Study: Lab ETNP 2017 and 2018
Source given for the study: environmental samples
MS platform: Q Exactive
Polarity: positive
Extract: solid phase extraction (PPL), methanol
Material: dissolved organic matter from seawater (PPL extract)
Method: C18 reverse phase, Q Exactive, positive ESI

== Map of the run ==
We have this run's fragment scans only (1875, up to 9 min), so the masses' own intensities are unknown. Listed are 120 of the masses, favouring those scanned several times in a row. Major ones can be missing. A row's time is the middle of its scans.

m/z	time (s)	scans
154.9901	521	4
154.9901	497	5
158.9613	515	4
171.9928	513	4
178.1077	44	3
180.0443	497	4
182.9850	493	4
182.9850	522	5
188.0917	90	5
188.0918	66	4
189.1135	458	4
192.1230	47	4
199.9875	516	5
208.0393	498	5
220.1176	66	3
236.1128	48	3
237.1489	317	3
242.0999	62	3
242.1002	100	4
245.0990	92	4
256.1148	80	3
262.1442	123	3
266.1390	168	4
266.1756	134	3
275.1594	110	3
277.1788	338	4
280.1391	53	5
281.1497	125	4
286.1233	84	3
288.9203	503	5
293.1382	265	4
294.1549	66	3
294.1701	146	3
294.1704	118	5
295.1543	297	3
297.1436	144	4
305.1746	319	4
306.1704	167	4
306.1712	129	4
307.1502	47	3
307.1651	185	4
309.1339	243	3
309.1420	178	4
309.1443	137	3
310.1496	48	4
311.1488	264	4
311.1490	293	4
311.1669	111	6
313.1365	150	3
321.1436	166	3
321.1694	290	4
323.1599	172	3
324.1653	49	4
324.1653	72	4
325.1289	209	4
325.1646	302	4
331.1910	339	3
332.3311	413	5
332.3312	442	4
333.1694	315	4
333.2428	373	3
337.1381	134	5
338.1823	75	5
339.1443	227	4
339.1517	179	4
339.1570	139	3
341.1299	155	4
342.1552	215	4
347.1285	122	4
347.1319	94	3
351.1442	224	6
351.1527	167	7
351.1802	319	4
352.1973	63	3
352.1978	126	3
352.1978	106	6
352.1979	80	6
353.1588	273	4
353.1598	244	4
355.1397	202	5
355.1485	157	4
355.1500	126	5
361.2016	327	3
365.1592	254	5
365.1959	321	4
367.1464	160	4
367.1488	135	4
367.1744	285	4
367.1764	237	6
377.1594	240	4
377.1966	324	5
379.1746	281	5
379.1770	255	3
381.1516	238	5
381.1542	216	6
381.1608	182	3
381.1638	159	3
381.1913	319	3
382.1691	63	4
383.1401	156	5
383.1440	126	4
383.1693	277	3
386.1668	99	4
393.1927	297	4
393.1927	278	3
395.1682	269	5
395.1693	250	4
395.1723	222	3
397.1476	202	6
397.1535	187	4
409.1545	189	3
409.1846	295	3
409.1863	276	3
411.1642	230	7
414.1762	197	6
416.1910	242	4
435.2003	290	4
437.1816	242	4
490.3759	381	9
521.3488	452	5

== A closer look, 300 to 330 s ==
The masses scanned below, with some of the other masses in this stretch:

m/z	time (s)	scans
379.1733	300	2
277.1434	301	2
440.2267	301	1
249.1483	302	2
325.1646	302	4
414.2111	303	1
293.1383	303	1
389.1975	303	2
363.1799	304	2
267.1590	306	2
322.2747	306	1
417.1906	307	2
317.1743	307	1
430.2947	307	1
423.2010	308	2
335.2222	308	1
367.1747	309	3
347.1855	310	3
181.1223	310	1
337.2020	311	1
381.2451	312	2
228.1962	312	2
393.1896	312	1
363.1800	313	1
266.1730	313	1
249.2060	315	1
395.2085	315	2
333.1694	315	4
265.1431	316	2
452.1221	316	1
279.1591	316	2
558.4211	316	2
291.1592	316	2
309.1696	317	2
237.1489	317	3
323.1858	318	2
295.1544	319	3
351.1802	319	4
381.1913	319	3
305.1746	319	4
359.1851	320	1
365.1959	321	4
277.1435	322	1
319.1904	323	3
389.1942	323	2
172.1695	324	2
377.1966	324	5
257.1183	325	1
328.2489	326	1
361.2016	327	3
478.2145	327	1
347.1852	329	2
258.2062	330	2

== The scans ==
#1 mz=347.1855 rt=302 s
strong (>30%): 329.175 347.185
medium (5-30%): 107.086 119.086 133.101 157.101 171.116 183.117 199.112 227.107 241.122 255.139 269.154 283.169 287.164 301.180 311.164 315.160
Composition C20H27O5+; not identified further. (p = 1.00).
Annotated peaks: m/z 107.086 C8H11+; m/z 119.086 C9H11+; m/z 133.101 C10H13+; m/z 157.101 C12H13+; m/z 171.116 C13H15+; m/z 183.117 C14H15+; m/z 199.112 C14H15O+; m/z 227.107 C15H15O2+; m/z 241.122 C16H17O2+; m/z 255.139 C17H19O2+; m/z 269.154 C18H21O2+; m/z 283.169 C19H23O2+; m/z 287.164 C18H23O3+; m/z 301.180 C19H25O3+; m/z 311.164 C20H23O3+; m/z 315.160 C19H23O4+; m/z 329.175 C20H25O4+; m/z 347.185 precursor

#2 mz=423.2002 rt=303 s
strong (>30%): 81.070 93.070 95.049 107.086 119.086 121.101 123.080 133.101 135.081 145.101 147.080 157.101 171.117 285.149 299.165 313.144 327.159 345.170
Likely formula C22H30O8 ([M+H]+, ion C22H31O8+). (p = 0.83).
Annotated peaks: m/z 81.070 C6H9+; m/z 93.070 C7H9+; m/z 95.049 C6H7O+; m/z 107.086 C8H11+; m/z 119.086 C9H11+; m/z 121.101 C9H13+; m/z 123.080 C8H11O+; m/z 133.101 C10H13+; m/z 135.081 C9H11O+; m/z 145.101 C11H13+; m/z 147.080 C10H11O+; m/z 157.101 C12H13+; m/z 171.117 C13H15+; m/z 285.149 C18H21O3+; m/z 299.165 C19H23O3+; m/z 313.144 C19H21O4+; m/z 327.159 C20H23O4+; m/z 345.170 C20H25O5+

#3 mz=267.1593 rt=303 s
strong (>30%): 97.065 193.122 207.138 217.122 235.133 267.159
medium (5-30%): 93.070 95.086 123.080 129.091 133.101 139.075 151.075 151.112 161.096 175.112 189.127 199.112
Composition C15H23O4+; not identified further. (p = 1.00).
Annotated peaks: m/z 93.070 C7H9+; m/z 95.086 C7H11+; m/z 97.065 C6H9O+; m/z 123.080 C8H11O+; m/z 129.091 C7H13O2+; m/z 133.101 C10H13+; m/z 139.075 C8H11O2+; m/z 151.075 C9H11O2+; m/z 151.112 C10H15O+; m/z 161.096 C11H13O+; m/z 175.112 C12H15O+; m/z 189.127 C13H17O+; m/z 193.122 C12H17O2+; m/z 199.112 C14H15O+; m/z 207.138 C13H19O2+; m/z 217.122 C14H17O2+; m/z 235.133 C14H19O3+; m/z 267.159 precursor

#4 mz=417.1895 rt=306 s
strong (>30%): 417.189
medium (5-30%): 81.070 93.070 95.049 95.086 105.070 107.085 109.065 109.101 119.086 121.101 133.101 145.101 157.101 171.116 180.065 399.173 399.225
Tentative composition C23H29O7+. A better scan would help confirm this. (p = 0.83).
Annotated peaks: m/z 81.070 C6H9+; m/z 93.070 C7H9+; m/z 95.049 C6H7O+; m/z 95.086 C7H11+; m/z 105.070 C8H9+; m/z 107.085 C8H11+; m/z 109.065 C7H9O+; m/z 109.101 C8H13+; m/z 119.086 C9H11+; m/z 121.101 C9H13+; m/z 133.101 C10H13+; m/z 145.101 C11H13+; m/z 157.101 C12H13+; m/z 171.116 C13H15+; m/z 417.189 precursor

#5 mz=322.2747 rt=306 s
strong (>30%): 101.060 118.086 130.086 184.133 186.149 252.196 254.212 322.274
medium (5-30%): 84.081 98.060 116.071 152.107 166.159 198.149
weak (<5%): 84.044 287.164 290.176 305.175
Likely formula C20H35NO2 ([M+H]+, ion C20H36NO2+). (p = 0.89).
Annotated peaks: m/z 84.081 C5H10N+; m/z 98.060 C5H8NO+; m/z 101.060 C5H9O2+; m/z 116.071 C5H10NO2+; m/z 118.086 C5H12NO2+; m/z 130.086 C6H12NO2+; m/z 152.107 C9H14NO+; m/z 166.159 C11H20N+; m/z 184.133 C10H18NO2+; m/z 186.149 C10H20NO2+; m/z 198.149 C11H20NO2+; m/z 252.196 C15H26NO2+; m/z 254.212 C15H28NO2+; m/z 322.274 precursor

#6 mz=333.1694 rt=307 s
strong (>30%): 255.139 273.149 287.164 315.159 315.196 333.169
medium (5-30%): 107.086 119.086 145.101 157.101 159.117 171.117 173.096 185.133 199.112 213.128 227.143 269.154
Composition C19H25O5+; not identified further. (p = 1.00).
Annotated peaks: m/z 107.086 C8H11+; m/z 119.086 C9H11+; m/z 145.101 C11H13+; m/z 157.101 C12H13+; m/z 159.117 C12H15+; m/z 171.117 C13H15+; m/z 173.096 C12H13O+; m/z 185.133 C14H17+; m/z 199.112 C14H15O+; m/z 213.128 C15H17O+; m/z 227.143 C16H19O+; m/z 255.139 C17H19O2+; m/z 269.154 C18H21O2+; m/z 273.149 C17H21O3+; m/z 287.164 C18H23O3+; m/z 315.159 C19H23O4+; m/z 333.169 precursor

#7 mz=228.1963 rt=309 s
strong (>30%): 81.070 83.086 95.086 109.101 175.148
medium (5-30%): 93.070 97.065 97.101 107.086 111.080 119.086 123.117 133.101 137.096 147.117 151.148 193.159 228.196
Composition C13H26NO2+; not identified further. (p = 1.00).
Annotated peaks: m/z 81.070 C6H9+; m/z 83.086 C6H11+; m/z 93.070 C7H9+; m/z 95.086 C7H11+; m/z 97.065 C6H9O+; m/z 97.101 C7H13+; m/z 107.086 C8H11+; m/z 109.101 C8H13+; m/z 111.080 C7H11O+; m/z 119.086 C9H11+; m/z 123.117 C9H15+; m/z 133.101 C10H13+; m/z 147.117 C11H15+; m/z 151.148 C11H19+; m/z 175.148 C13H19+; m/z 193.159 C13H21O+; m/z 228.196 precursor

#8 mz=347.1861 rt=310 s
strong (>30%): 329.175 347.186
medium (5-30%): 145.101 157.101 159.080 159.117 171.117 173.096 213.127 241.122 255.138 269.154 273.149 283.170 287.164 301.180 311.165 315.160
Composition C20H27O5+; not identified further. (p = 1.00).
Annotated peaks: m/z 145.101 C11H13+; m/z 157.101 C12H13+; m/z 159.080 C11H11O+; m/z 159.117 C12H15+; m/z 171.117 C13H15+; m/z 173.096 C12H13O+; m/z 213.127 C15H17O+; m/z 241.122 C16H17O2+; m/z 255.138 C17H19O2+; m/z 269.154 C18H21O2+; m/z 273.149 C17H21O3+; m/z 283.170 C19H23O2+; m/z 287.164 C18H23O3+; m/z 301.180 C19H25O3+; m/z 311.165 C20H23O3+; m/z 315.160 C19H23O4+; m/z 329.175 C20H25O4+; m/z 347.186 precursor

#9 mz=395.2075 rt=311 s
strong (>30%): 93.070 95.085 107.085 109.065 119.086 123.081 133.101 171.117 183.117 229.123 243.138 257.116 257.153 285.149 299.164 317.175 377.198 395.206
Likely formula C21H30O7 ([M+H]+, ion C21H31O7+). (p = 0.88).
Annotated peaks: m/z 93.070 C7H9+; m/z 95.085 C7H11+; m/z 107.085 C8H11+; m/z 109.065 C7H9O+; m/z 119.086 C9H11+; m/z 123.081 C8H11O+; m/z 133.101 C10H13+; m/z 171.117 C13H15+; m/z 183.117 C14H15+; m/z 229.123 C15H17O2+; m/z 243.138 C16H19O2+; m/z 257.153 C17H21O2+; m/z 285.149 C18H21O3+; m/z 299.164 C19H23O3+; m/z 317.175 C19H25O4+; m/z 395.206 precursor

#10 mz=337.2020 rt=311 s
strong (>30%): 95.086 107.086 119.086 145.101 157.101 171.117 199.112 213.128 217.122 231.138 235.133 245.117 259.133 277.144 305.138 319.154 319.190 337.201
Tentative composition C19H29O5+. (p = 0.72).
Annotated peaks: m/z 95.086 C7H11+; m/z 107.086 C8H11+; m/z 119.086 C9H11+; m/z 145.101 C11H13+; m/z 157.101 C12H13+; m/z 171.117 C13H15+; m/z 217.122 C14H17O2+; m/z 231.138 C15H19O2+; m/z 235.133 C14H19O3+; m/z 259.133 C16H19O3+; m/z 277.144 C16H21O4+; m/z 319.190 C19H27O4+; m/z 337.201 precursor

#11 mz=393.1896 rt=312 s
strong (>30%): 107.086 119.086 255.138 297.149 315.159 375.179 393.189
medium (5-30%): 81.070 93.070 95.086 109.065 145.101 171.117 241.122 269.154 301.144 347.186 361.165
Likely formula C21H28O7 ([M+H]+, ion C21H29O7+). (p = 0.75).
Annotated peaks: m/z 81.070 C6H9+; m/z 93.070 C7H9+; m/z 95.086 C7H11+; m/z 107.086 C8H11+; m/z 109.065 C7H9O+; m/z 119.086 C9H11+; m/z 145.101 C11H13+; m/z 171.117 C13H15+; m/z 241.122 C16H17O2+; m/z 255.138 C17H19O2+; m/z 269.154 C18H21O2+; m/z 297.149 C19H21O3+; m/z 301.144 C18H21O4+; m/z 315.159 C19H23O4+; m/z 347.186 C20H27O5+; m/z 361.165 C20H25O6+; m/z 375.179 C21H27O6+; m/z 393.189 precursor

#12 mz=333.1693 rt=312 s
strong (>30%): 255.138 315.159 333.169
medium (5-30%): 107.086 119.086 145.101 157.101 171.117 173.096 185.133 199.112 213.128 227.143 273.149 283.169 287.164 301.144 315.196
Composition C19H25O5+; not identified further. (p = 1.00).
Annotated peaks: m/z 107.086 C8H11+; m/z 119.086 C9H11+; m/z 145.101 C11H13+; m/z 157.101 C12H13+; m/z 171.117 C13H15+; m/z 173.096 C12H13O+; m/z 185.133 C14H17+; m/z 199.112 C14H15O+; m/z 213.128 C15H17O+; m/z 227.143 C16H19O+; m/z 255.138 C17H19O2+; m/z 273.149 C17H21O3+; m/z 287.164 C18H23O3+; m/z 301.144 C18H21O4+; m/z 315.159 C19H23O4+; m/z 333.169 precursor

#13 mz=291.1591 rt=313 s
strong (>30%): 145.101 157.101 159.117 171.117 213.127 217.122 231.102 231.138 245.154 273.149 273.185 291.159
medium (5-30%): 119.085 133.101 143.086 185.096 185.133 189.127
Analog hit: artemisinin | CC1CCC2C(C)C(=O)OC3OC4(C)CCC1C32OO4 | [M+H-H2O]+ | delta +26.0157 | +C2H2. (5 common, 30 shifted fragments) That gives C17H23O4+. Treat the relationship as a lead only.
Annotated peaks: m/z 119.085 C9H11+; m/z 133.101 C10H13+; m/z 143.086 C11H11+; m/z 145.101 C11H13+; m/z 157.101 C12H13+; m/z 159.117 C12H15+; m/z 171.117 C13H15+; m/z 185.096 C13H13O+; m/z 185.133 C14H17+; m/z 189.127 C13H17O+; m/z 213.127 C15H17O+; m/z 217.122 C14H17O2+; m/z 231.138 C15H19O2+; m/z 245.154 C16H21O2+; m/z 273.149 C17H21O3+; m/z 291.159 precursor

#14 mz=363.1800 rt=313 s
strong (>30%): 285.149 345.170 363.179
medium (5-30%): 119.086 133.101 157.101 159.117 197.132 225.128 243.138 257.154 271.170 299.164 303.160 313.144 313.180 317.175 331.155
Composition C20H27O6+; not identified further. (p = 1.00).
Annotated peaks: m/z 119.086 C9H11+; m/z 133.101 C10H13+; m/z 157.101 C12H13+; m/z 159.117 C12H15+; m/z 197.132 C15H17+; m/z 225.128 C16H17O+; m/z 243.138 C16H19O2+; m/z 257.154 C17H21O2+; m/z 271.170 C18H23O2+; m/z 285.149 C18H21O3+; m/z 299.164 C19H23O3+; m/z 303.160 C18H23O4+; m/z 313.144 C19H21O4+; m/z 317.175 C19H25O4+; m/z 331.155 C19H23O5+; m/z 345.170 C20H25O5+; m/z 363.179 precursor

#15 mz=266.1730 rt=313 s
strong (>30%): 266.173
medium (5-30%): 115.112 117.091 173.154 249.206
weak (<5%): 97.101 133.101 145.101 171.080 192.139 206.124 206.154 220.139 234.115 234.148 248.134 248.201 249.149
Likely formula C13H25NO3 ([M+Na]+, ion C13H25NNaO3+). Another ion of the same compound would help confirm this. (p = 0.93).
Annotated peaks: m/z 97.101 C7H13+; m/z 115.112 C7H15O+; m/z 117.091 C6H13O2+; m/z 133.101 C10H13+; m/z 145.101 C11H13+; m/z 173.154 C10H21O2+; m/z 192.139 C12H18NO+; m/z 206.154 C13H20NO+; m/z 266.173 precursor

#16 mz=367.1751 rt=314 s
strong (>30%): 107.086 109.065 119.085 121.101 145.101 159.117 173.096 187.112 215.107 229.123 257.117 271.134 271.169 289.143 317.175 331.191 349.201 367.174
Composition C19H27O7+; not identified further. (p = 1.00).
Annotated peaks: m/z 107.086 C8H11+; m/z 109.065 C7H9O+; m/z 119.085 C9H11+; m/z 121.101 C9H13+; m/z 145.101 C11H13+; m/z 159.117 C12H15+; m/z 173.096 C12H13O+; m/z 187.112 C13H15O+; m/z 215.107 C14H15O2+; m/z 229.123 C15H17O2+; m/z 257.117 C16H17O3+; m/z 271.134 C17H19O3+; m/z 271.169 C18H23O2+; m/z 289.143 C17H21O4+; m/z 367.174 precursor

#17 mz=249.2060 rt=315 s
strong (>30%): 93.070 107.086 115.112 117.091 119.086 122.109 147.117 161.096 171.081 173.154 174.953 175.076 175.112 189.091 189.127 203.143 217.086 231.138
Likely formula C13H28O4 ([M+H]+, ion C13H29O4+). Some main peaks are unassigned, so the spectrum may be mixed.

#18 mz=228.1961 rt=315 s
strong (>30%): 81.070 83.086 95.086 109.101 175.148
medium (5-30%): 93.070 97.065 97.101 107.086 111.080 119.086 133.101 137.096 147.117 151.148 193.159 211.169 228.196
Composition C13H26NO2+; not identified further. (p = 1.00).
Annotated peaks: m/z 81.070 C6H9+; m/z 83.086 C6H11+; m/z 93.070 C7H9+; m/z 95.086 C7H11+; m/z 97.065 C6H9O+; m/z 97.101 C7H13+; m/z 107.086 C8H11+; m/z 109.101 C8H13+; m/z 111.080 C7H11O+; m/z 119.086 C9H11+; m/z 133.101 C10H13+; m/z 147.117 C11H15+; m/z 151.148 C11H19+; m/z 175.148 C13H19+; m/z 193.159 C13H21O+; m/z 211.169 C13H23O2+; m/z 228.196 precursor

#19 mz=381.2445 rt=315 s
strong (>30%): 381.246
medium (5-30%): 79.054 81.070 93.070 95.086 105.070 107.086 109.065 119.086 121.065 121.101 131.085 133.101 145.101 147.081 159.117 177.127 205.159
Small ions: 159.117 C12H15+, 145.101 C11H13+, 133.101 C10H13+, 131.085 C10H11+, 121.101 C9H13+, 121.065 C8H9O+, 119.086 C9H11+, 109.065 C7H9O+, 107.086 C8H11+, 105.070 C8H9+, 95.086 C7H11+, 93.070 C7H9+, 81.070 C6H9+, 79.054 C6H7+. No formula scored well. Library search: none.

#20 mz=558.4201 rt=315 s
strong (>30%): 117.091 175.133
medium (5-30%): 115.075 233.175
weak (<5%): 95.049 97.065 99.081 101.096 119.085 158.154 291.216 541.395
[M+NH4]+ of C27H56O10; best candidate, uncertain: PPG (9), CC(O)COC(C)COC(C)COC(C)COC(C)COC(C)COC(C)COC(C)COC(C)CO. (p = 0.65). Likely class: Organooxygen compounds.
Chance of each structure for C27H56O10 [M+NH4]+: PPG (9), CC(O)COC(C)COC(C)COC(C)COC(C)COC(C)COC(C)COC(C)COC(C)CO: 65%; something else: 35%
Annotated peaks: m/z 101.096 C6H13O+; m/z 115.075 C6H11O2+; m/z 117.091 C6H13O2+; m/z 175.133 C9H19O3+; m/z 233.175 C12H25O4+

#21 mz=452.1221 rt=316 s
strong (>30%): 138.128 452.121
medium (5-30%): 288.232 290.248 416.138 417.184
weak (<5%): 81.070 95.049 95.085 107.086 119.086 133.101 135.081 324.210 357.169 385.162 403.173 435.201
Small ions: 138.128 C9H16N+. Candidate ion formulas, none certain: C20H23ClN3O7+ 0.14. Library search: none.

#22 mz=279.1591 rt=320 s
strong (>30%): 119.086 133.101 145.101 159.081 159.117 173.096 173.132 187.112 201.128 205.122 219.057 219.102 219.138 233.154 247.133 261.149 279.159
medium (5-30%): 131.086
Likely formula C16H22O4 ([M+H]+, ion C16H23O4+). (p = 0.89).
Annotated peaks: m/z 119.086 C9H11+; m/z 131.086 C10H11+; m/z 133.101 C10H13+; m/z 145.101 C11H13+; m/z 159.081 C11H11O+; m/z 159.117 C12H15+; m/z 173.096 C12H13O+; m/z 173.132 C13H17+; m/z 187.112 C13H15O+; m/z 201.128 C14H17O+; m/z 205.122 C13H17O2+; m/z 219.102 C13H15O3+; m/z 219.138 C14H19O2+; m/z 233.154 C15H21O2+; m/z 247.133 C15H19O3+; m/z 261.149 C16H21O3+; m/z 279.159 precursor

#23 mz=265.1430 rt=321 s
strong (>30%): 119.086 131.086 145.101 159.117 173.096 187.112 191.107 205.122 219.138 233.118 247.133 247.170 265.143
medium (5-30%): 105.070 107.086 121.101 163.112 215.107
Tentative composition C15H21O4+. A better scan would help confirm this. (p = 0.76).
Annotated peaks: m/z 105.070 C8H9+; m/z 107.086 C8H11+; m/z 119.086 C9H11+; m/z 121.101 C9H13+; m/z 131.086 C10H11+; m/z 145.101 C11H13+; m/z 159.117 C12H15+; m/z 163.112 C11H15O+; m/z 173.096 C12H13O+; m/z 187.112 C13H15O+; m/z 191.107 C12H15O2+; m/z 205.122 C13H17O2+; m/z 215.107 C14H15O2+; m/z 219.138 C14H19O2+; m/z 233.118 C14H17O3+; m/z 247.133 C15H19O3+; m/z 265.143 precursor

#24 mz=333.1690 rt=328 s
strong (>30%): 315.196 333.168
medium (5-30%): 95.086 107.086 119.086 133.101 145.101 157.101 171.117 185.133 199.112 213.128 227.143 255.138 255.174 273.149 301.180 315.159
Composition C19H25O5+; not identified further. (p = 1.00).
Annotated peaks: m/z 95.086 C7H11+; m/z 107.086 C8H11+; m/z 119.086 C9H11+; m/z 133.101 C10H13+; m/z 145.101 C11H13+; m/z 157.101 C12H13+; m/z 171.117 C13H15+; m/z 185.133 C14H17+; m/z 199.112 C14H15O+; m/z 213.128 C15H17O+; m/z 227.143 C16H19O+; m/z 255.138 C17H19O2+; m/z 255.174 C18H23O+; m/z 273.149 C17H21O3+; m/z 315.159 C19H23O4+; m/z 333.168 precursor

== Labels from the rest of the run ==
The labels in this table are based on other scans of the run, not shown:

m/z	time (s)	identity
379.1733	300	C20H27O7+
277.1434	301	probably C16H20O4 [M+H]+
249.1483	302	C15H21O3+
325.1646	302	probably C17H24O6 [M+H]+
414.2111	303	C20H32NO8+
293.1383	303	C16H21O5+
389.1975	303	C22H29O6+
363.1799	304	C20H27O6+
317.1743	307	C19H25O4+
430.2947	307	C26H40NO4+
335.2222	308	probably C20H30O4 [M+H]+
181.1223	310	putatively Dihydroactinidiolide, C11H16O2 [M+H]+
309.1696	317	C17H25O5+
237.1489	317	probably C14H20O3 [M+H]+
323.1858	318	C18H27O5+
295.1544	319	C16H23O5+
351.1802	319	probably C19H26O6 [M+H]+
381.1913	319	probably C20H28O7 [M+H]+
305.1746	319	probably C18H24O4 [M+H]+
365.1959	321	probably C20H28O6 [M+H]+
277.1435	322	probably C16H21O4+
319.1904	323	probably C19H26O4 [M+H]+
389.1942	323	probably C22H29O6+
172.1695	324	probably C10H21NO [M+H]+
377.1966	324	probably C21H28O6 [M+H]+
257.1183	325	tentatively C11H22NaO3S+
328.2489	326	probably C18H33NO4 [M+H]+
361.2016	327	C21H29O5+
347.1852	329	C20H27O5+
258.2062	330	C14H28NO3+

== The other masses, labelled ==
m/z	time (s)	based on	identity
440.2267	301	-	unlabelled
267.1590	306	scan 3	C15H23O4+
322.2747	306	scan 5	probably C20H35NO2 [M+H]+
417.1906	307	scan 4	tentatively C23H29O7+
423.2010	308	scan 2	probably C22H30O8 [M+H]+
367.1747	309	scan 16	C19H27O7+
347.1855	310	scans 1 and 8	C20H27O5+
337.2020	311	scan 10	tentatively C19H29O5+
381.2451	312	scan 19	unlabelled
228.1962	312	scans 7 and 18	C13H26NO2+
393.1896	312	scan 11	probably C21H28O7 [M+H]+
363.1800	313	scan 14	C20H27O6+
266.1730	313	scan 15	probably C13H25NO3 [M+Na]+
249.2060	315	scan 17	probably C13H28O4 [M+H]+ (the spectrum may be mixed)
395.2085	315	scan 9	probably C21H30O7 [M+H]+
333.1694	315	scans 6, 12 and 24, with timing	probably [M+H-H2O]+ of the molecule that gives 351.1802 (C19H26O6)
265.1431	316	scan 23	tentatively C15H21O4+
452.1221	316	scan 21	unlabelled
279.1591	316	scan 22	probably C16H22O4 [M+H]+
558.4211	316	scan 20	tentatively PPG (9), C27H56O10 [M+NH4]+, usually a lab contaminant
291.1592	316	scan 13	C17H23O4+
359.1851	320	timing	probably [M+H-H2O]+ of the molecule that gives 377.1966 (C21H28O6)
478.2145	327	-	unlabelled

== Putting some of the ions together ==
- At 319 s, 2 masses probably come from one molecule, C19H26O6: 351.1802 [M+H]+ and 333.1694 [M+H-H2O]+.
- At 324 s, 2 masses probably come from one molecule, C21H28O6: 377.1966 [M+H]+ and 359.1851 [M+H-H2O]+.